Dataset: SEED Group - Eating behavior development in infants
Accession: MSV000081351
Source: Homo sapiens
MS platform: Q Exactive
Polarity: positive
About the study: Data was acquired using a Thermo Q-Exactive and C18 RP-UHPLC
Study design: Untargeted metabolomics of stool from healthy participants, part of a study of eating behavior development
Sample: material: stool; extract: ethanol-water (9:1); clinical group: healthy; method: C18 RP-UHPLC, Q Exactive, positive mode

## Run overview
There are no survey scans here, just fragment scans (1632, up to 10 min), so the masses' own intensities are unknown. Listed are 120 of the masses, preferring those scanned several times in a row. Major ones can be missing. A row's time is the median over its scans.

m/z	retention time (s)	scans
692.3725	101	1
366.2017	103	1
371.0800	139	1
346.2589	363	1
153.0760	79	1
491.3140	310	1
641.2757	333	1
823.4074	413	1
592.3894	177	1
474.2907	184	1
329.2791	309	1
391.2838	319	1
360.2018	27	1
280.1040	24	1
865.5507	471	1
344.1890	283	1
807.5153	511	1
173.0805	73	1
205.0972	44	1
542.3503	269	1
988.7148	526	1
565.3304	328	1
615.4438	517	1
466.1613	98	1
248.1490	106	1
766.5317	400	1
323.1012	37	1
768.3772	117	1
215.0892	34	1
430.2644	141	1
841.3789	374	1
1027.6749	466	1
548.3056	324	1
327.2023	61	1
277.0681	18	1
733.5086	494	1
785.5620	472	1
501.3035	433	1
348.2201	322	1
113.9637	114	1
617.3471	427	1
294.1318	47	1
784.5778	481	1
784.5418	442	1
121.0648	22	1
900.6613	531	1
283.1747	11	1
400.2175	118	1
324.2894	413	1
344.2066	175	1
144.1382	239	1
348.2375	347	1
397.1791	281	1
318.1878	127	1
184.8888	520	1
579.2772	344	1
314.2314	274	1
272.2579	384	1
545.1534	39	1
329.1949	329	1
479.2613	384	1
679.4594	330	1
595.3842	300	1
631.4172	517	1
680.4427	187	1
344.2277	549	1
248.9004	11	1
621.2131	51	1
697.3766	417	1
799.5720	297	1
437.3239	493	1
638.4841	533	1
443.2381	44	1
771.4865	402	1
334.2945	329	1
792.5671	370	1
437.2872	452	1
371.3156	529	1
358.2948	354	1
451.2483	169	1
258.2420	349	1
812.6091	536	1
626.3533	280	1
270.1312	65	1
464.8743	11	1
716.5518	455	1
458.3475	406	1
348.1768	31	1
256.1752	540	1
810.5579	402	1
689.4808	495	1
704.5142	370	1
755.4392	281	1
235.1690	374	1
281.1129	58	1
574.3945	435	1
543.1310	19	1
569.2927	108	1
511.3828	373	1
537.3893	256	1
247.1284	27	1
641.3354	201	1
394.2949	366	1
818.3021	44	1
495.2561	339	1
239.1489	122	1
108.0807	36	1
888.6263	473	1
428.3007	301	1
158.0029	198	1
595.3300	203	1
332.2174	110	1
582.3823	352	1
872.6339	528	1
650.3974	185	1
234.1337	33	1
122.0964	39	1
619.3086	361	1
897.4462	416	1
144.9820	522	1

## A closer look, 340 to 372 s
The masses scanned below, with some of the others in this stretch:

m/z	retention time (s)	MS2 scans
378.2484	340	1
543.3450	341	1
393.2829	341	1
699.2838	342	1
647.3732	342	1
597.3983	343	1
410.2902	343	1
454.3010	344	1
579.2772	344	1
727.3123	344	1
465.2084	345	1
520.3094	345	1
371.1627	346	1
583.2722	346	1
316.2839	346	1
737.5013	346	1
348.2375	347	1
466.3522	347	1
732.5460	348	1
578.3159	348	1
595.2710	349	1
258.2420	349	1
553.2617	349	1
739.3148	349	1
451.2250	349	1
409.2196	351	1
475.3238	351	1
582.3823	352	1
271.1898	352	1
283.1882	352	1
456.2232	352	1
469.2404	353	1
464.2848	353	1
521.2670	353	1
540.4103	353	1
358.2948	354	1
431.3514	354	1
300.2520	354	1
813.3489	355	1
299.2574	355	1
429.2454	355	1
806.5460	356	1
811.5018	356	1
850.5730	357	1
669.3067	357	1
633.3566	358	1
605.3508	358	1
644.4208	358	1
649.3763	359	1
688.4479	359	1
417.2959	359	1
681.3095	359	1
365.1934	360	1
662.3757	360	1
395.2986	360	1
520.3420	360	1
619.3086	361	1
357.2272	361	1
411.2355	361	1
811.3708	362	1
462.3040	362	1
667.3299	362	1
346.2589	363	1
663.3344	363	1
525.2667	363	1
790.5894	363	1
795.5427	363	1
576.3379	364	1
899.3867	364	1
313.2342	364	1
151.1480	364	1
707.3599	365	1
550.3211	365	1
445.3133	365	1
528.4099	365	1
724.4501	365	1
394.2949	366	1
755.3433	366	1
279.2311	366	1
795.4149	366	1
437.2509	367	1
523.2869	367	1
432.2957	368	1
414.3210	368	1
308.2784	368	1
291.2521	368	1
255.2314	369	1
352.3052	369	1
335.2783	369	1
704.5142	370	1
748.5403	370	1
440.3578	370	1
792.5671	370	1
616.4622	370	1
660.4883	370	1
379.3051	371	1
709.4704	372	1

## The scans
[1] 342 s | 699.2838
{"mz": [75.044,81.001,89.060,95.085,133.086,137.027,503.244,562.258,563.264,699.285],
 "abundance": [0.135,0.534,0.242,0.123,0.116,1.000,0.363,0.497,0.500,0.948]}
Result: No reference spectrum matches. No confident formula. Low-mass fragments fit 95.085 C7H11+, 89.060 C4H9O2+, 75.044 C3H7O2+. Possible markers: 89.060 (polyethylene glycol unit).

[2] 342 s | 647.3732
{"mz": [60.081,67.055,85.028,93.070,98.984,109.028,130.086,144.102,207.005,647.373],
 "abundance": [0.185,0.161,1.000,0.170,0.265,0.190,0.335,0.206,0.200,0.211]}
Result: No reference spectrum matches. No confident formula. Low-mass fragments fit 144.102 C7H14NO2+, 130.086 C6H12NO2+, 109.028 C6H5O2+, 93.070 C7H9+, 85.028 C4H5O2+, 67.055 C5H7+, 60.081 C3H10N+. Possible markers: 85.028 (the acylcarnitine marker).

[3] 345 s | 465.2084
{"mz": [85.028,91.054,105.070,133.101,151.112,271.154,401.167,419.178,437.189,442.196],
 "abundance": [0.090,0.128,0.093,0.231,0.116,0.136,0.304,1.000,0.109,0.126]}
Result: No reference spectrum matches. Tentative formulas, best first: C19H33N2O11+, score 0.15. Low-mass fragments fit 151.112 C10H15O+, 105.070 C8H9+, 91.054 C7H7+, 85.028 C4H5O2+.

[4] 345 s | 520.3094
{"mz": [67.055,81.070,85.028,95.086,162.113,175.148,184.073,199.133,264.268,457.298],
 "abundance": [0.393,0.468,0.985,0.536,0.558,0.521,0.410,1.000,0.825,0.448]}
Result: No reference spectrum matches. Tentative formulas, best first: C25H46NO10+, score 0.13. Low-mass fragments fit 162.113 C7H16NO3+, 95.086 C7H11+, 85.028 C4H5O2+, 81.070 C6H9+, 67.055 C5H7+.

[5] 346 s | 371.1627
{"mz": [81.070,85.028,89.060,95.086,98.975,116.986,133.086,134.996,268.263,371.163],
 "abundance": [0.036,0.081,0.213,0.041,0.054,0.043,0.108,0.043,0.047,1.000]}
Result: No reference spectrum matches. No confident formula. Low-mass fragments fit 95.086 C7H11+, 89.060 C4H9O2+, 85.028 C4H5O2+, 81.070 C6H9+. Possible markers: 89.060 (polyethylene glycol unit).

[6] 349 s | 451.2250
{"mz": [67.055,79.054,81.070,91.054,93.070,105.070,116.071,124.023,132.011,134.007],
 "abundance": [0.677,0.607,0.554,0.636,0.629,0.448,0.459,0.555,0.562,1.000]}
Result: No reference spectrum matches. No confident formula. Low-mass fragments fit 116.071 C5H10NO2+, 105.070 C8H9+, 93.070 C7H9+, 91.054 C7H7+, 81.070 C6H9+, 79.054 C6H7+, 67.055 C5H7+. Possible markers: 91.054 (benzyl or tropylium).

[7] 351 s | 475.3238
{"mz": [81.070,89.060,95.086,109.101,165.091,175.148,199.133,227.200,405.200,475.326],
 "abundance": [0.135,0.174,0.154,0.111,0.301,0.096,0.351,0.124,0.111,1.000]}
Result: Tentative composition C23H48NaO8+. Another ion of the same compound would help confirm this. Estimated probability 0.63.
Assigned peaks: 475.326 = precursor | 227.200 = C14H27O2+ | 199.133 = C11H19O3+ | 175.148 = C13H19+ | 165.091 = C10H13O2+ | 109.101 = C8H13+ | 95.086 = C7H11+ | 89.060 = C4H9O2+ | 81.070 = C6H9+

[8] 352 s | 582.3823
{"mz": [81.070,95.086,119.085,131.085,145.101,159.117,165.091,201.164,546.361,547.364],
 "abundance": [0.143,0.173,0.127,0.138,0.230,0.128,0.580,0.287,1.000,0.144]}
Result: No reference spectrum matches. Tentative formulas, best first: C28H56NO11+, score 0.23. Precursor loses 2 H2O to 546.361. Low-mass fragments fit 159.117 C12H15+, 145.101 C11H13+, 131.085 C10H11+, 119.085 C9H11+, 95.086 C7H11+, 81.070 C6H9+.

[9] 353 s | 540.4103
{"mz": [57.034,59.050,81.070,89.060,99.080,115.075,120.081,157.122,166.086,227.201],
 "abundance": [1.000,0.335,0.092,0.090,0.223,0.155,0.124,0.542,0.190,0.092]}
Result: C27H58NO9+; most likely C27H54O9 as [M+NH4]+. No structure assigned. This scan alone may not settle the call. Estimated probability 0.72.
Assigned peaks: 227.201 = C14H27O2+ | 166.086 = C9H12NO2+ | 157.122 = C9H17O2+ | 115.075 = C6H11O2+ | 99.080 = C6H11O+ | 89.060 = C4H9O2+ | 81.070 = C6H9+ | 59.050 = C3H7O+ | 57.034 = C3H5O+
Structure candidates for C27H54O9 [M+NH4]+, most likely first: C=CCOCC(C)OCC(C)OCC(C)OCC(C)OCC(C)OCC(C)OCC(C)OCC(C)O (in silico), p=0.07 | C=CCOC(C)COC(C)COC(C)COC(C)COC(C)COC(C)COC(C)COC(C)CO (in silico), p=0.04 | something else, p=0.89

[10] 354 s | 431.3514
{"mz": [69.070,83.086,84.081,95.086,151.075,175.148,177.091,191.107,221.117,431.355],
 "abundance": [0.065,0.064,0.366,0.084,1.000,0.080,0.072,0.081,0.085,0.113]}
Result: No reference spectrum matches. No confident formula. Low-mass fragments fit 95.086 C7H11+, 84.081 C5H10N+, 83.086 C6H11+, 69.070 C5H9+. Possible markers: 84.081 (lysine or pipecolate immonium).

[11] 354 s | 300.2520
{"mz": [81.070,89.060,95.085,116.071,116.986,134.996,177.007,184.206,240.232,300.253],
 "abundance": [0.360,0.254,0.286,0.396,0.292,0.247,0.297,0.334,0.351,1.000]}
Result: Tentative composition C17H34NO3+. Estimated probability 0.72.
Assigned peaks: 300.253 = precursor | 240.232 = C15H30NO+ (loss of C2H4O2) | 184.206 = C12H26N+ (loss of C5H8O3) | 116.071 = C5H10NO2+ (loss of C12H24O) | 95.085 = C7H11+ | 81.070 = C6H9+

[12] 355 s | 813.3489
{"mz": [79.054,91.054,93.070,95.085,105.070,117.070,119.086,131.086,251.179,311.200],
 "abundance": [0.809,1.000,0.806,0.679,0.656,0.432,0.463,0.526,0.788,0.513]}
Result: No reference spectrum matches. No confident formula. Low-mass fragments fit 131.086 C10H11+, 119.086 C9H11+, 117.070 C9H9+, 105.070 C8H9+, 95.085 C7H11+, 93.070 C7H9+, 91.054 C7H7+, 79.054 C6H7+. Possible markers: 91.054 (benzyl or tropylium).

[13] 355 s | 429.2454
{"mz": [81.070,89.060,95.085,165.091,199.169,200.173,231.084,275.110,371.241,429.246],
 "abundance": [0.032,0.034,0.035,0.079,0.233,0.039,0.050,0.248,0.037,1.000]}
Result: [M+Na]+ of C20H38O8; best candidate, uncertain: CCCCCCCCCC(=O)OCCOCCOCCOCCOCC(=O)O. Estimated probability 0.57.
Assigned peaks: 429.246 = precursor | 371.241 = C18H36NaO6+ (loss of C2H2O2) | 275.110 = C10H20NaO7+ (loss of C10H18O) | 231.084 = C8H16NaO6+ (loss of C12H22O2) | 199.169 = C12H23O2+ | 165.091 = C10H13O2+ | 95.085 = C7H11+ | 89.060 = C4H9O2+ | 81.070 = C6H9+
Structure candidates for C20H38O8 [M+Na]+, most likely first: CCCCCCCCCC(=O)OCCOCCOCCOCCOCC(=O)O, p=0.57 | something else, p=0.43

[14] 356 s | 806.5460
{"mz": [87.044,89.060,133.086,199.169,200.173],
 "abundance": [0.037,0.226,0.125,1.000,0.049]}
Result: Likely CCCCCCCCCC(=O)OCCOCCOCCOCCOCCOCCOCCOCCOCCOCCOCCOCCOCCOCCO (C38H76O16, [M+NH4]+). Estimated probability 0.73. Likely class: Fatty Acyls.
Assigned peaks: 199.169 = C12H23O2+ | 89.060 = C4H9O2+
Structure candidates for C38H76O16 [M+NH4]+, most likely first: CCCCCCCCCC(=O)OCCOCCOCCOCCOCCOCCOCCOCCOCCOCCOCCOCCOCCOCCO, p=0.73 | something else, p=0.27

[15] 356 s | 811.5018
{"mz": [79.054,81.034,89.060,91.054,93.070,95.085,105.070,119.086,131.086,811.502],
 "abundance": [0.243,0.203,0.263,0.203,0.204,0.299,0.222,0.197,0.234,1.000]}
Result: Elutes with scan 14, and together they fit one molecule, C38H76O16, as [M+NH4]+ there and [M+Na]+ here. [M+Na]+ of C38H76O16; best candidate, uncertain: CCCCCCCCCC(=O)OCCOCCOCCOCCOCCOCCOCCOCCOCCOCCOCCOCCOCCOCCO. Estimated probability 0.68. Likely class: Fatty Acyls. Another ion of the same compound would help confirm this.
Assigned peaks: 811.502 = precursor | 131.086 = C10H11+ | 119.086 = C9H11+ | 105.070 = C8H9+ | 95.085 = C7H11+ | 93.070 = C7H9+ | 91.054 = C7H7+ | 89.060 = C4H9O2+ | 81.034 = C5H5O+ | 79.054 = C6H7+

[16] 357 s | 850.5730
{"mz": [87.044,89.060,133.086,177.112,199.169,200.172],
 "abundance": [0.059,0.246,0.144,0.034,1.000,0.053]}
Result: [M+NH4]+ of C40H80O17; best candidate, uncertain: CCCCCCCCCC(=O)OCCOCCOCCOCCOCCOCCOCCOCCOCCOCCOCCOCCOCCOCCOCCO. Estimated probability 0.68. Likely class: Fatty Acyls.
Assigned peaks: 199.169 = C12H23O2+ | 89.060 = C4H9O2+ | 87.044 = C4H7O2+
Structure candidates for C40H80O17 [M+NH4]+, most likely first: CCCCCCCCCC(=O)OCCOCCOCCOCCOCCOCCOCCOCCOCCOCCOCCOCCOCCOCCOCCO, p=0.68 | something else, p=0.32

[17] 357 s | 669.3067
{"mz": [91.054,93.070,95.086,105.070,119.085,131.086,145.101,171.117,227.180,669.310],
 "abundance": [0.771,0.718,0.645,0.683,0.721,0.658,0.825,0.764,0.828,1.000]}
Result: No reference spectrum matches. Tentative formulas, best first: C28H49N2O16+, score 0.42; C40H45O9+, score 0.14. Low-mass fragments fit 171.117 C13H15+, 145.101 C11H13+, 131.086 C10H11+, 119.085 C9H11+, 105.070 C8H9+, 95.086 C7H11+, 93.070 C7H9+, 91.054 C7H7+. Possible markers: 91.054 (benzyl or tropylium).

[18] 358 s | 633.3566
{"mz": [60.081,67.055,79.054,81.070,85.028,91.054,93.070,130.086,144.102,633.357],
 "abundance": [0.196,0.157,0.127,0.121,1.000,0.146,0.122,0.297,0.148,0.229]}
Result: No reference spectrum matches. Tentative formulas, best first: C34H53N2O7S+, score 0.29. Low-mass fragments fit 144.102 C7H14NO2+, 130.086 C6H12NO2+, 93.070 C7H9+, 91.054 C7H7+, 85.028 C4H5O2+, 81.070 C6H9+, 79.054 C6H7+, 67.055 C5H7+, 60.081 C3H10N+. Possible markers: 85.028 (the acylcarnitine marker).

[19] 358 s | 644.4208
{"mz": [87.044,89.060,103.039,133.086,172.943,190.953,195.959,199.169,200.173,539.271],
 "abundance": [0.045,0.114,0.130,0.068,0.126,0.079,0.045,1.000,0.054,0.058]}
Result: Likely CCCCCCCCCC(=O)OCCOCCOCCOCCOCCOCCOCCOCCOCCOCC(=O)O (C30H58O13, [M+NH4]+). Estimated probability 0.77. Likely class: Carboxylic acids and derivatives.
Assigned peaks: 199.169 = C12H23O2+ | 103.039 = C4H7O3+ | 89.060 = C4H9O2+ | 87.044 = C4H7O2+
Structure candidates for C30H58O13 [M+NH4]+, most likely first: CCCCCCCCCC(=O)OCCOCCOCCOCCOCCOCCOCCOCCOCCOCC(=O)O, p=0.77 | something else, p=0.23

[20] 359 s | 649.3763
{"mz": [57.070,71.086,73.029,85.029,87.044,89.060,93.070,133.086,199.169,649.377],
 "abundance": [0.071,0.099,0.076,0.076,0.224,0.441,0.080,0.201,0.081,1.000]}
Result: Comes out with scan 19, and the two masses fit one molecule, C30H58O13, as [M+NH4]+ there and [M+Na]+ here. [M+Na]+ of C30H58O13; best candidate, uncertain: CCCCCCCCCC(=O)OCCOCCOCCOCCOCCOCCOCCOCCOCCOCC(=O)O. This scan alone may not settle the call. Estimated probability 0.61.
Assigned peaks: 649.377 = precursor | 199.169 = C12H23O2+ | 93.070 = C7H9+ | 89.060 = C4H9O2+ | 87.044 = C4H7O2+ | 85.029 = C4H5O2+ | 73.029 = C3H5O2+ | 71.086 = C5H11+ | 57.070 = C4H9+
Structure candidates for C30H58O13 [M+Na]+, most likely first: CCCCCCCCCC(=O)OCCOCCOCCOCCOCCOCCOCCOCCOCCOCC(=O)O, p=0.61 | something else, p=0.39

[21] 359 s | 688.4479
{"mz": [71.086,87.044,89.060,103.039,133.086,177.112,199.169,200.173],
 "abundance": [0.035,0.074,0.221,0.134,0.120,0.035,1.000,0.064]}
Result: [M+NH4]+ of C32H62O14; best candidate, uncertain: CCCCCCCCCC(=O)OCCOCCOCCOCCOCCOCCOCCOCCOCCOCCOCC(=O)O. Estimated probability 0.50. Likely class: Carboxylic acids and derivatives.
Assigned peaks: 199.169 = C12H23O2+ | 103.039 = C4H7O3+ | 89.060 = C4H9O2+ | 87.044 = C4H7O2+
Structure candidates for C32H62O14 [M+NH4]+, most likely first: CCCCCCCCCC(=O)OCCOCCOCCOCCOCCOCCOCCOCCOCCOCCOCC(=O)O, p=0.50 | CCCCCCCCCC(=O)OCCOC(=O)COCCOCCOCCOCCOCCOCCOCCOCCOCCO (in silico), p=0.05 | something else, p=0.45

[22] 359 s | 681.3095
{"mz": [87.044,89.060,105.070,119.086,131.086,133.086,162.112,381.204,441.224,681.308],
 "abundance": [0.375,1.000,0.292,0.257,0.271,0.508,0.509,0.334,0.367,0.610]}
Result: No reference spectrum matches. No confident formula. Low-mass fragments fit 162.112 C7H16NO3+, 131.086 C10H11+, 119.086 C9H11+, 105.070 C8H9+, 89.060 C4H9O2+, 87.044 C4H7O2+. Possible markers: 89.060 (polyethylene glycol unit).

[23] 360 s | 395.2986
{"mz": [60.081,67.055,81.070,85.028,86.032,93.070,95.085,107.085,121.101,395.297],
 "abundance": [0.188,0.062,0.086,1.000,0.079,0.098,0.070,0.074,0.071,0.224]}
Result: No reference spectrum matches. No confident formula. Low-mass fragments fit 121.101 C9H13+, 107.085 C8H11+, 95.085 C7H11+, 93.070 C7H9+, 85.028 C4H5O2+, 81.070 C6H9+, 67.055 C5H7+, 60.081 C3H10N+. Possible markers: 85.028 (the acylcarnitine marker).

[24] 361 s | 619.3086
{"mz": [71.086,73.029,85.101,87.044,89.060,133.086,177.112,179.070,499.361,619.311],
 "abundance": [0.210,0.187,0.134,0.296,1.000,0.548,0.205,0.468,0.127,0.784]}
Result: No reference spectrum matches. Tentative formulas, best first: C31H48NaO11+, score 0.16; C33H47O11+, score 0.10. Low-mass fragments fit 89.060 C4H9O2+, 87.044 C4H7O2+, 85.101 C6H13+, 73.029 C3H5O2+, 71.086 C5H11+. Possible markers: 89.060 (polyethylene glycol unit).

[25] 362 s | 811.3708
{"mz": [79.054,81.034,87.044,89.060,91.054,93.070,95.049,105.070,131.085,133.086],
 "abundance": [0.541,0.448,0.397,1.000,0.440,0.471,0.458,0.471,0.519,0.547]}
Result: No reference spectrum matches. No confident formula. Low-mass fragments fit 131.085 C10H11+, 105.070 C8H9+, 95.049 C6H7O+, 93.070 C7H9+, 91.054 C7H7+, 89.060 C4H9O2+, 87.044 C4H7O2+, 81.034 C5H5O+, 79.054 C6H7+. Possible markers: 91.054 (benzyl or tropylium), 89.060 (polyethylene glycol unit).

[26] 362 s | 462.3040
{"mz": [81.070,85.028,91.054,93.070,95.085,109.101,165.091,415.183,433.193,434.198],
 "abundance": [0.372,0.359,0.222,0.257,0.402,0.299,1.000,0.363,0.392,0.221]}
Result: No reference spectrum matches. No confident formula. Low-mass fragments fit 109.101 C8H13+, 95.085 C7H11+, 93.070 C7H9+, 91.054 C7H7+, 85.028 C4H5O2+, 81.070 C6H9+. Possible markers: 91.054 (benzyl or tropylium).

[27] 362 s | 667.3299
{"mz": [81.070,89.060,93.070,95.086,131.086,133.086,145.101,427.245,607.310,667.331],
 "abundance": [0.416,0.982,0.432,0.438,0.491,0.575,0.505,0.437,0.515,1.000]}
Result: C32H52NaO13+; most likely C32H52O13 as [M+Na]+. No structure assigned. Another ion of the same compound would help confirm this. Estimated probability 0.81.
Assigned peaks: 667.331 = precursor | 607.310 = C30H48NaO11+ (loss of C2H4O2) | 427.245 = C24H36NaO5+ | 145.101 = C11H13+ | 131.086 = C10H11+ | 95.086 = C7H11+ | 93.070 = C7H9+ | 89.060 = C4H9O2+ | 81.070 = C6H9+

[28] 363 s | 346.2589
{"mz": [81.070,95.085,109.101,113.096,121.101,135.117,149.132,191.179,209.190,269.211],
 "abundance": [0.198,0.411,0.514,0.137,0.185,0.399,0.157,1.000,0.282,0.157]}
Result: C18H36NO5+; most likely C18H32O5 as [M+NH4]+. No structure assigned. Estimated probability 0.96.
Assigned peaks: 269.211 = C16H29O3+ (loss of C2H7NO2) | 209.190 = C14H25O+ (loss of C4H11NO4) | 149.132 = C11H17+ | 135.117 = C10H15+ | 121.101 = C9H13+ | 113.096 = C7H13O+ | 109.101 = C8H13+ | 95.085 = C7H11+ | 81.070 = C6H9+

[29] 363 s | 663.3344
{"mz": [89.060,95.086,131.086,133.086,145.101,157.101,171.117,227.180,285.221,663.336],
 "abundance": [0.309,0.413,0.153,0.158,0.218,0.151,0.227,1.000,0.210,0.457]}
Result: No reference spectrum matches. Tentative formulas, best first: C28H56O15P+, score 0.22; C35H51O12+, score 0.11; C30H51N2O14+, score 0.10. Low-mass fragments fit 171.117 C13H15+, 157.101 C12H13+, 145.101 C11H13+, 131.086 C10H11+, 95.086 C7H11+, 89.060 C4H9O2+. Possible markers: 89.060 (polyethylene glycol unit).

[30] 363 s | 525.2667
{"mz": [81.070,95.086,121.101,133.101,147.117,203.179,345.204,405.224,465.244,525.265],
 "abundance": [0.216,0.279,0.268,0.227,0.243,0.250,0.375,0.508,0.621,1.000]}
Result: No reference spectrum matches. Tentative formulas, best first: C22H41N2O12+, score 0.16. Precursor loses C6H12O6 to 345.204. Low-mass fragments fit 147.117 C11H15+, 121.101 C9H13+, 95.086 C7H11+, 81.070 C6H9+.

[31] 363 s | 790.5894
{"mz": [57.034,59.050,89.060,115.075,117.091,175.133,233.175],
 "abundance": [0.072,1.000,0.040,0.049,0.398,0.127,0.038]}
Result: Likely CC(O)COC(C)COC(C)COC(C)COC(C)COC(C)COC(C)COC(C)COC(C)COC(C)COC(C)COC(C)COC(C)CO (C39H80O14, [M+NH4]+). Estimated probability 0.77. Likely class: Organooxygen compounds.
Assigned peaks: 175.133 = C9H19O3+ | 117.091 = C6H13O2+ | 115.075 = C6H11O2+ | 89.060 = C4H9O2+ | 59.050 = C3H7O+ | 57.034 = C3H5O+
Structure candidates for C39H80O14 [M+NH4]+, most likely first: CC(O)COC(C)COC(C)COC(C)COC(C)COC(C)COC(C)COC(C)COC(C)COC(C)COC(C)COC(C)COC(C)CO, p=0.77 | something else, p=0.23

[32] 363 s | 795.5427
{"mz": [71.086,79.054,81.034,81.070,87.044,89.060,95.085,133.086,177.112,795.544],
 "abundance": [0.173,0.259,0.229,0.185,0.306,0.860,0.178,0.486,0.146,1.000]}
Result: Comes out with scan 31, and the two masses fit one molecule, C39H80O14, as [M+NH4]+ there and [M+Na]+ here. Likely CC(O)COC(C)COC(C)COC(C)COC(C)COC(C)COC(C)COC(C)COC(C)COC(C)COC(C)COC(C)COC(C)CO (C39H80O14, [M+Na]+). Estimated probability 0.72. Likely class: Organooxygen compounds. Another ion of the same compound would help confirm this.
Assigned peaks: 795.544 = precursor | 177.112 = C8H17O4+ | 95.085 = C7H11+ | 89.060 = C4H9O2+ | 87.044 = C4H7O2+ | 81.070 = C6H9+ | 81.034 = C5H5O+ | 79.054 = C6H7+ | 71.086 = C5H11+

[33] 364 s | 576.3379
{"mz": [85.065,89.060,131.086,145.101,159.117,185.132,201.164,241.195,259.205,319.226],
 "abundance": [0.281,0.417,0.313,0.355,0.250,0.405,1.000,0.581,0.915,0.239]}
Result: C28H50NO11+; most likely C28H46O11 as [M+NH4]+. No structure assigned. Estimated probability 0.81.
Assigned peaks: 319.226 = C20H31O3+ | 259.205 = C18H27O+ | 241.195 = C18H25+ | 201.164 = C15H21+ | 185.132 = C14H17+ | 159.117 = C12H15+ | 145.101 = C11H13+ | 131.086 = C10H11+ | 89.060 = C4H9O2+ | 85.065 = C5H9O+

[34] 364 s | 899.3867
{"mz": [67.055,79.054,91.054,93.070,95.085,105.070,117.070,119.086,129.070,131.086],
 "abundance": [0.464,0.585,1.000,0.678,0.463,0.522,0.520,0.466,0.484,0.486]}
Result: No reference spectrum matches. No confident formula. Low-mass fragments fit 131.086 C10H11+, 129.070 C10H9+, 119.086 C9H11+, 117.070 C9H9+, 105.070 C8H9+, 95.085 C7H11+, 93.070 C7H9+, 91.054 C7H7+, 79.054 C6H7+, 67.055 C5H7+. Possible markers: 91.054 (benzyl or tropylium).

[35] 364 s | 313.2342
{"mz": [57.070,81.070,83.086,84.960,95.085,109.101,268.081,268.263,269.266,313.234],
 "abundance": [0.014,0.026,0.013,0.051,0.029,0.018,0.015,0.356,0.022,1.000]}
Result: Composition C16H34NaO4+; not identified further. Another ion of the same compound would help confirm this.

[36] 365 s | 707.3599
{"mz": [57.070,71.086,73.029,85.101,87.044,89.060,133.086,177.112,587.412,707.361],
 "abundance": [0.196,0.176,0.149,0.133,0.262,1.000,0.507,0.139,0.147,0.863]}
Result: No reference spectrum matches. Tentative formulas, best first: C32H55N2O15+, score 0.26; C37H55O13+, score 0.11; C35H56NaO13+, score 0.08. Low-mass fragments fit 89.060 C4H9O2+, 87.044 C4H7O2+, 85.101 C6H13+, 73.029 C3H5O2+, 71.086 C5H11+, 57.070 C4H9+. Possible markers: 89.060 (polyethylene glycol unit).

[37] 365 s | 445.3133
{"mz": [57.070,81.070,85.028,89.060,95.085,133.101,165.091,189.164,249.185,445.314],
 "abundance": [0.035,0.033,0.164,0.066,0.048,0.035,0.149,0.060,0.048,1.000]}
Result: C22H46NaO7+; most likely C22H46O7 as [M+Na]+. No structure assigned. Estimated probability 0.84. Likely class: Organooxygen compounds. Another ion of the same compound would help confirm this.
Assigned peaks: 445.314 = precursor | 189.164 = C14H21+ | 165.091 = C10H13O2+ | 95.085 = C7H11+ | 89.060 = C4H9O2+ | 85.028 = C4H5O2+ | 81.070 = C6H9+ | 57.070 = C4H9+

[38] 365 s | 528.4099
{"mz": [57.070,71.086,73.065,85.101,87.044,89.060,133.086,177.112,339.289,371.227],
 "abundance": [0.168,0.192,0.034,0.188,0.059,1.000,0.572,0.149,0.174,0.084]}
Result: Tentatively CCCCCCCCCCOCCOCCOCCOCCOCCOCCOCCOCCO or a related isomer (C26H54O9, [M+NH4]+). Estimated probability 0.70. Likely class: Organooxygen compounds.
Assigned peaks: 371.227 = C16H35O9+ (loss of C10H23N) | 177.112 = C8H17O4+ | 89.060 = C4H9O2+ | 87.044 = C4H7O2+ | 85.101 = C6H13+ | 71.086 = C5H11+ | 57.070 = C4H9+

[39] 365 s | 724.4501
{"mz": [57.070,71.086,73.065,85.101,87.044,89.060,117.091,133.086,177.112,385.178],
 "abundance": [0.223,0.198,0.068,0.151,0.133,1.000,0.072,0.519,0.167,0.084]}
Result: Tentatively CCCCCCCCCCCCOCCOCCOCCOCCOCCOCCOCCOCCOCCOCCOS(=O)(=O)O or a related isomer (C32H66O14S, [M+NH4]+). Estimated probability 0.59. Likely class: Organic sulfuric acids and derivatives.
Assigned peaks: 177.112 = C8H17O4+ | 117.091 = C6H13O2+ | 89.060 = C4H9O2+ | 87.044 = C4H7O2+ | 85.101 = C6H13+ | 73.065 = C4H9O+ | 71.086 = C5H11+ | 57.070 = C4H9+

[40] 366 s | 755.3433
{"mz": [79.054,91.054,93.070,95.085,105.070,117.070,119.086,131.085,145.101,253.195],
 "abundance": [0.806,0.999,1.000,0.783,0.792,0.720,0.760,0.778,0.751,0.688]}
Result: Tentative composition C35H56NaO16+. The call may need more than this one scan. Estimated probability 0.56.
Assigned peaks: 253.195 = C19H25+ | 145.101 = C11H13+ | 131.085 = C10H11+ | 119.086 = C9H11+ | 117.070 = C9H9+ | 105.070 = C8H9+ | 95.085 = C7H11+ | 93.070 = C7H9+ | 91.054 = C7H7+ | 79.054 = C6H7+

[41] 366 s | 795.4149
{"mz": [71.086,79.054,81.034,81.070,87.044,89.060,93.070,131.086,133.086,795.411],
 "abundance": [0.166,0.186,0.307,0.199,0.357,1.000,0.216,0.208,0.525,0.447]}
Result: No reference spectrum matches. No confident formula. Low-mass fragments fit 131.086 C10H11+, 93.070 C7H9+, 89.060 C4H9O2+, 87.044 C4H7O2+, 81.070 C6H9+, 81.034 C5H5O+, 79.054 C6H7+, 71.086 C5H11+. Possible markers: 89.060 (polyethylene glycol unit).

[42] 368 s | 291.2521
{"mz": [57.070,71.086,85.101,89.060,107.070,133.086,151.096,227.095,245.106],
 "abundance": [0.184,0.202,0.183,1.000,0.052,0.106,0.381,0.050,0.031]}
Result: Likely 2-[2-(2-decoxyethoxy)ethoxy]ethanol, CCCCCCCCCCOCCOCCOCCO or a close isomer (C16H34O4, [M+H]+). Estimated probability 0.72. Likely class: Organooxygen compounds.
Assigned peaks: 151.096 = C6H15O4+ (loss of C10H20) | 107.070 = C4H11O3+ (loss of C12H24O) | 85.101 = C6H13+ | 71.086 = C5H11+ | 57.070 = C4H9+

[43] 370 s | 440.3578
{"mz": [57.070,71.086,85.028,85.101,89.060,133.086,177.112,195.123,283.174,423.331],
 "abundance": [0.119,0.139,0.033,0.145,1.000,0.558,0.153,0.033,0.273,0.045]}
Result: Elutes with scan 37, and together they fit one molecule, C22H46O7, as [M+Na]+ there and [M+NH4]+ here. Tentatively CCCCCCCCCCOCCOCCOCCOCCOCCOCCO or a related isomer (C22H46O7, [M+NH4]+). Estimated probability 0.63. Likely class: Organooxygen compounds.
Assigned peaks: 423.331 = C22H47O7+ (loss of NH3) | 283.174 = C12H27O7+ (loss of C10H23N) | 177.112 = C8H17O4+ | 89.060 = C4H9O2+ | 85.101 = C6H13+ | 71.086 = C5H11+ | 57.070 = C4H9+

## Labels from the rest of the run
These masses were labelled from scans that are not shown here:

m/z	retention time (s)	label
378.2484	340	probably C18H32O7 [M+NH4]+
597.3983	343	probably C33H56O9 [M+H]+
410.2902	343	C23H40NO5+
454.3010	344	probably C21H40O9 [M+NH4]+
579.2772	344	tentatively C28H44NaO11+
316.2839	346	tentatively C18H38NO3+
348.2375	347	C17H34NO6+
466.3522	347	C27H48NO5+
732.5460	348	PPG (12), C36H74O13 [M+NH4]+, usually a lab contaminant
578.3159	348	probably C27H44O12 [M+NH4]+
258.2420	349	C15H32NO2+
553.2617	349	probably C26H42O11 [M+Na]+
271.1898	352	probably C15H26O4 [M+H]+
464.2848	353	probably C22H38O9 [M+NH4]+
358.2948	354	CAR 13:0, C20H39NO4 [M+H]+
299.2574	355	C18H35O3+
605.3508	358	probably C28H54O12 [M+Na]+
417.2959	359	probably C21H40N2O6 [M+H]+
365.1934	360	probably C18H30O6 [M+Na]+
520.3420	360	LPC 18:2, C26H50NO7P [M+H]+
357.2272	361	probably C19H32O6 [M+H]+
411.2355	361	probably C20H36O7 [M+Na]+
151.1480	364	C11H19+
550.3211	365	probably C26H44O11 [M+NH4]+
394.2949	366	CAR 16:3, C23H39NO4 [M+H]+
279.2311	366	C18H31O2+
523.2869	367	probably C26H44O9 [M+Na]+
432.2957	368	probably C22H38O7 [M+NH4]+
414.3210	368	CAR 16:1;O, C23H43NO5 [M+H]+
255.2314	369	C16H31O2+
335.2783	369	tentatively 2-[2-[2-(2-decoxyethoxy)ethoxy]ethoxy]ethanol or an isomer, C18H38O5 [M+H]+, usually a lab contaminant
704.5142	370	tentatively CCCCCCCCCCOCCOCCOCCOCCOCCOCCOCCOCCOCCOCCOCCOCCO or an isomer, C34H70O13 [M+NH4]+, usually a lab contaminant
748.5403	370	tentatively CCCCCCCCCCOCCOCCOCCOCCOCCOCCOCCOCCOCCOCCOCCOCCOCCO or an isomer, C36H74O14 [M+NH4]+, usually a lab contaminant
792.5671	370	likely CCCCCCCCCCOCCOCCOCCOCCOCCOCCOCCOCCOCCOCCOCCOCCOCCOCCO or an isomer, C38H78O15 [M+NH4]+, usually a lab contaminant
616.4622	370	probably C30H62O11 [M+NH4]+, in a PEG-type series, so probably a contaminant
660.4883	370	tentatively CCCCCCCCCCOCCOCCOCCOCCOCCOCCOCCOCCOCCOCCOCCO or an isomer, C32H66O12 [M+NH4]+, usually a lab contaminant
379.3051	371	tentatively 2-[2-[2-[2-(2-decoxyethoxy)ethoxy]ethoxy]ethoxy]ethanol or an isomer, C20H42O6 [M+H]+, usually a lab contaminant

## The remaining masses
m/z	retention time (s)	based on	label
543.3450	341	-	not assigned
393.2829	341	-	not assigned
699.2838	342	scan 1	not assigned
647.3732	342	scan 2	not assigned
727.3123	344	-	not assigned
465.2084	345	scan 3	not assigned
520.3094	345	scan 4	not assigned
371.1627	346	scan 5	not assigned
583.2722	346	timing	probably [M+Na]+ of the molecule that gives 578.3159 (C27H44O12)
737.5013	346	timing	probably [M+Na]+ of the molecule that gives 732.5460 (PPG (12)), usually a lab contaminant
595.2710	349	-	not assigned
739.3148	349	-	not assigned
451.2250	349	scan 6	not assigned
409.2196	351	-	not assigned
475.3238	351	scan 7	tentatively C23H48NaO8+
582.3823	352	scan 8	not assigned
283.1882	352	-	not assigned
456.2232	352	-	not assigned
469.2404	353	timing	probably [M+Na]+ of the molecule that gives 464.2848 (C22H38O9)
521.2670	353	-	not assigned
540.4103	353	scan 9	probably C27H54O9 [M+NH4]+
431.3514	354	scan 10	not assigned
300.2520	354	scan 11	tentatively C17H34NO3+
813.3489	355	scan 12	not assigned
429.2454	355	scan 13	tentatively CCCCCCCCCC(=O)OCCOCCOCCOCCOCC(=O)O, C20H38O8 [M+Na]+, usually a lab contaminant
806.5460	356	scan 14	likely CCCCCCCCCC(=O)OCCOCCOCCOCCOCCOCCOCCOCCOCCOCCOCCOCCOCCOCCO, C38H76O16 [M+NH4]+, usually a lab contaminant
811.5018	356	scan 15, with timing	probably [M+Na]+ of the molecule that gives 806.5460 (C38H76O16), usually a lab contaminant
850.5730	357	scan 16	tentatively CCCCCCCCCC(=O)OCCOCCOCCOCCOCCOCCOCCOCCOCCOCCOCCOCCOCCOCCOCCO, C40H80O17 [M+NH4]+, usually a lab contaminant
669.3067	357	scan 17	not assigned
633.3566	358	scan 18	not assigned
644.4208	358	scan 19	likely CCCCCCCCCC(=O)OCCOCCOCCOCCOCCOCCOCCOCCOCCOCC(=O)O, C30H58O13 [M+NH4]+, usually a lab contaminant
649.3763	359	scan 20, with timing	probably [M+Na]+ of the molecule that gives 644.4208 (C30H58O13), usually a lab contaminant
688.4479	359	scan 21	tentatively CCCCCCCCCC(=O)OCCOCCOCCOCCOCCOCCOCCOCCOCCOCCOCC(=O)O, C32H62O14 [M+NH4]+, usually a lab contaminant
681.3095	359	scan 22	not assigned
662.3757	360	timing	probably [M+NH4]+ of the molecule that gives 667.3299 (C32H52O13)
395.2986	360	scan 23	not assigned
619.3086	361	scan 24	not assigned
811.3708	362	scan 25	not assigned
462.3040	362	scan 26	not assigned
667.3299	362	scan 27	probably C32H52O13 [M+Na]+
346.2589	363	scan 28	probably C18H32O5 [M+NH4]+
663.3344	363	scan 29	not assigned
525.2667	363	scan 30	not assigned
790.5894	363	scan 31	likely CC(O)COC(C)COC(C)COC(C)COC(C)COC(C)COC(C)COC(C)COC(C)COC(C)COC(C)COC(C)COC(C)CO, C39H80O14 [M+NH4]+, usually a lab contaminant
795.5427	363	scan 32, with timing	probably [M+Na]+ of the molecule that gives 790.5894 (C39H80O14), usually a lab contaminant
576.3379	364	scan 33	probably C28H46O11 [M+NH4]+
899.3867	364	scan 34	not assigned
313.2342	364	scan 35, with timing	probably [M+Na]+ of the molecule that gives 291.2521 (likely 2-[2-(2-decoxyethoxy)ethoxy]ethanol or an isomer), usually a lab contaminant
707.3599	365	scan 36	not assigned
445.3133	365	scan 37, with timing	probably [M+Na]+ of the molecule that gives 440.3578 (tentatively CCCCCCCCCCOCCOCCOCCOCCOCCOCCO or an isomer), usually a lab contaminant
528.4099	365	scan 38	tentatively CCCCCCCCCCOCCOCCOCCOCCOCCOCCOCCOCCO or an isomer, C26H54O9 [M+NH4]+, usually a lab contaminant
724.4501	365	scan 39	tentatively CCCCCCCCCCCCOCCOCCOCCOCCOCCOCCOCCOCCOCCOCCOS(=O)(=O)O or an isomer, C32H66O14S [M+NH4]+, usually a lab contaminant
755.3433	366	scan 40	tentatively C35H56NaO16+
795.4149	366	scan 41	not assigned
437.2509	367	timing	probably [M+Na]+ of the molecule that gives 432.2957 (C22H38O7)
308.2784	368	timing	probably [M+NH4]+ of the molecule that gives 291.2521 (likely 2-[2-(2-decoxyethoxy)ethoxy]ethanol or an isomer), usually a lab contaminant
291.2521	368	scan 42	likely 2-[2-(2-decoxyethoxy)ethoxy]ethanol or an isomer, C16H34O4 [M+H]+, usually a lab contaminant
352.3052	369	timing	probably [M+NH4]+ of the molecule that gives 335.2783 (C18H38O5), usually a lab contaminant
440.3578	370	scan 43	tentatively CCCCCCCCCCOCCOCCOCCOCCOCCOCCO or an isomer, C22H46O7 [M+NH4]+, usually a lab contaminant
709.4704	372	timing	probably [M+Na]+ of the molecule that gives 704.5142 (C34H70O13), usually a lab contaminant

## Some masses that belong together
- At 348 s, 2 masses probably come from one molecule, PPG (12) (C36H74O13), usually a lab contaminant: 732.5460 [M+NH4]+ and 737.5013 [M+Na]+.
- At 348 s, 2 masses probably come from one molecule, C27H44O12: 578.3159 [M+NH4]+ and 583.2722 [M+Na]+.
- At 353 s, 2 masses probably come from one molecule, C22H38O9: 464.2848 [M+NH4]+ and 469.2404 [M+Na]+.
- At 356 s, 2 masses probably come from one molecule, likely CCCCCCCCCC(=O)OCCOCCOCCOCCOCCOCCOCCOCCOCCOCCOCCOCCOCCOCCO (C38H76O16), usually a lab contaminant: 806.5460 [M+NH4]+ and 811.5018 [M+Na]+.
- At 358 s, 2 masses probably come from one molecule, likely CCCCCCCCCC(=O)OCCOCCOCCOCCOCCOCCOCCOCCOCCOCC(=O)O (C30H58O13), usually a lab contaminant: 644.4208 [M+NH4]+ and 649.3763 [M+Na]+.
- At 362 s, 2 masses probably come from one molecule, C32H52O13: 667.3299 [M+Na]+ and 662.3757 [M+NH4]+.
- At 363 s, 2 masses probably come from one molecule, likely CC(O)COC(C)COC(C)COC(C)COC(C)COC(C)COC(C)COC(C)COC(C)COC(C)COC(C)COC(C)COC(C)CO (C39H80O14), usually a lab contaminant: 790.5894 [M+NH4]+ and 795.5427 [M+Na]+.
- At 368 s, 2 masses probably come from one molecule, C22H38O7: 432.2957 [M+NH4]+ and 437.2509 [M+Na]+.
- At 368 s, 3 masses probably come from one molecule, likely 2-[2-(2-decoxyethoxy)ethoxy]ethanol or an isomer (C16H34O4), usually a lab contaminant: 291.2521 [M+H]+, 313.2342 [M+Na]+ and 308.2784 [M+NH4]+.
- At 369 s, 2 masses probably come from one molecule, tentatively 2-[2-[2-(2-decoxyethoxy)ethoxy]ethoxy]ethanol or an isomer (C18H38O5), usually a lab contaminant: 335.2783 [M+H]+ and 352.3052 [M+NH4]+.
- At 370 s, 2 masses probably come from one molecule, tentatively CCCCCCCCCCOCCOCCOCCOCCOCCOCCOCCOCCOCCOCCOCCOCCO or an isomer (C34H70O13), usually a lab contaminant: 704.5142 [M+NH4]+ and 709.4704 [M+Na]+.
- At 370 s, 2 masses probably come from one molecule, tentatively CCCCCCCCCCOCCOCCOCCOCCOCCOCCO or an isomer (C22H46O7), usually a lab contaminant: 440.3578 [M+NH4]+ and 445.3133 [M+Na]+.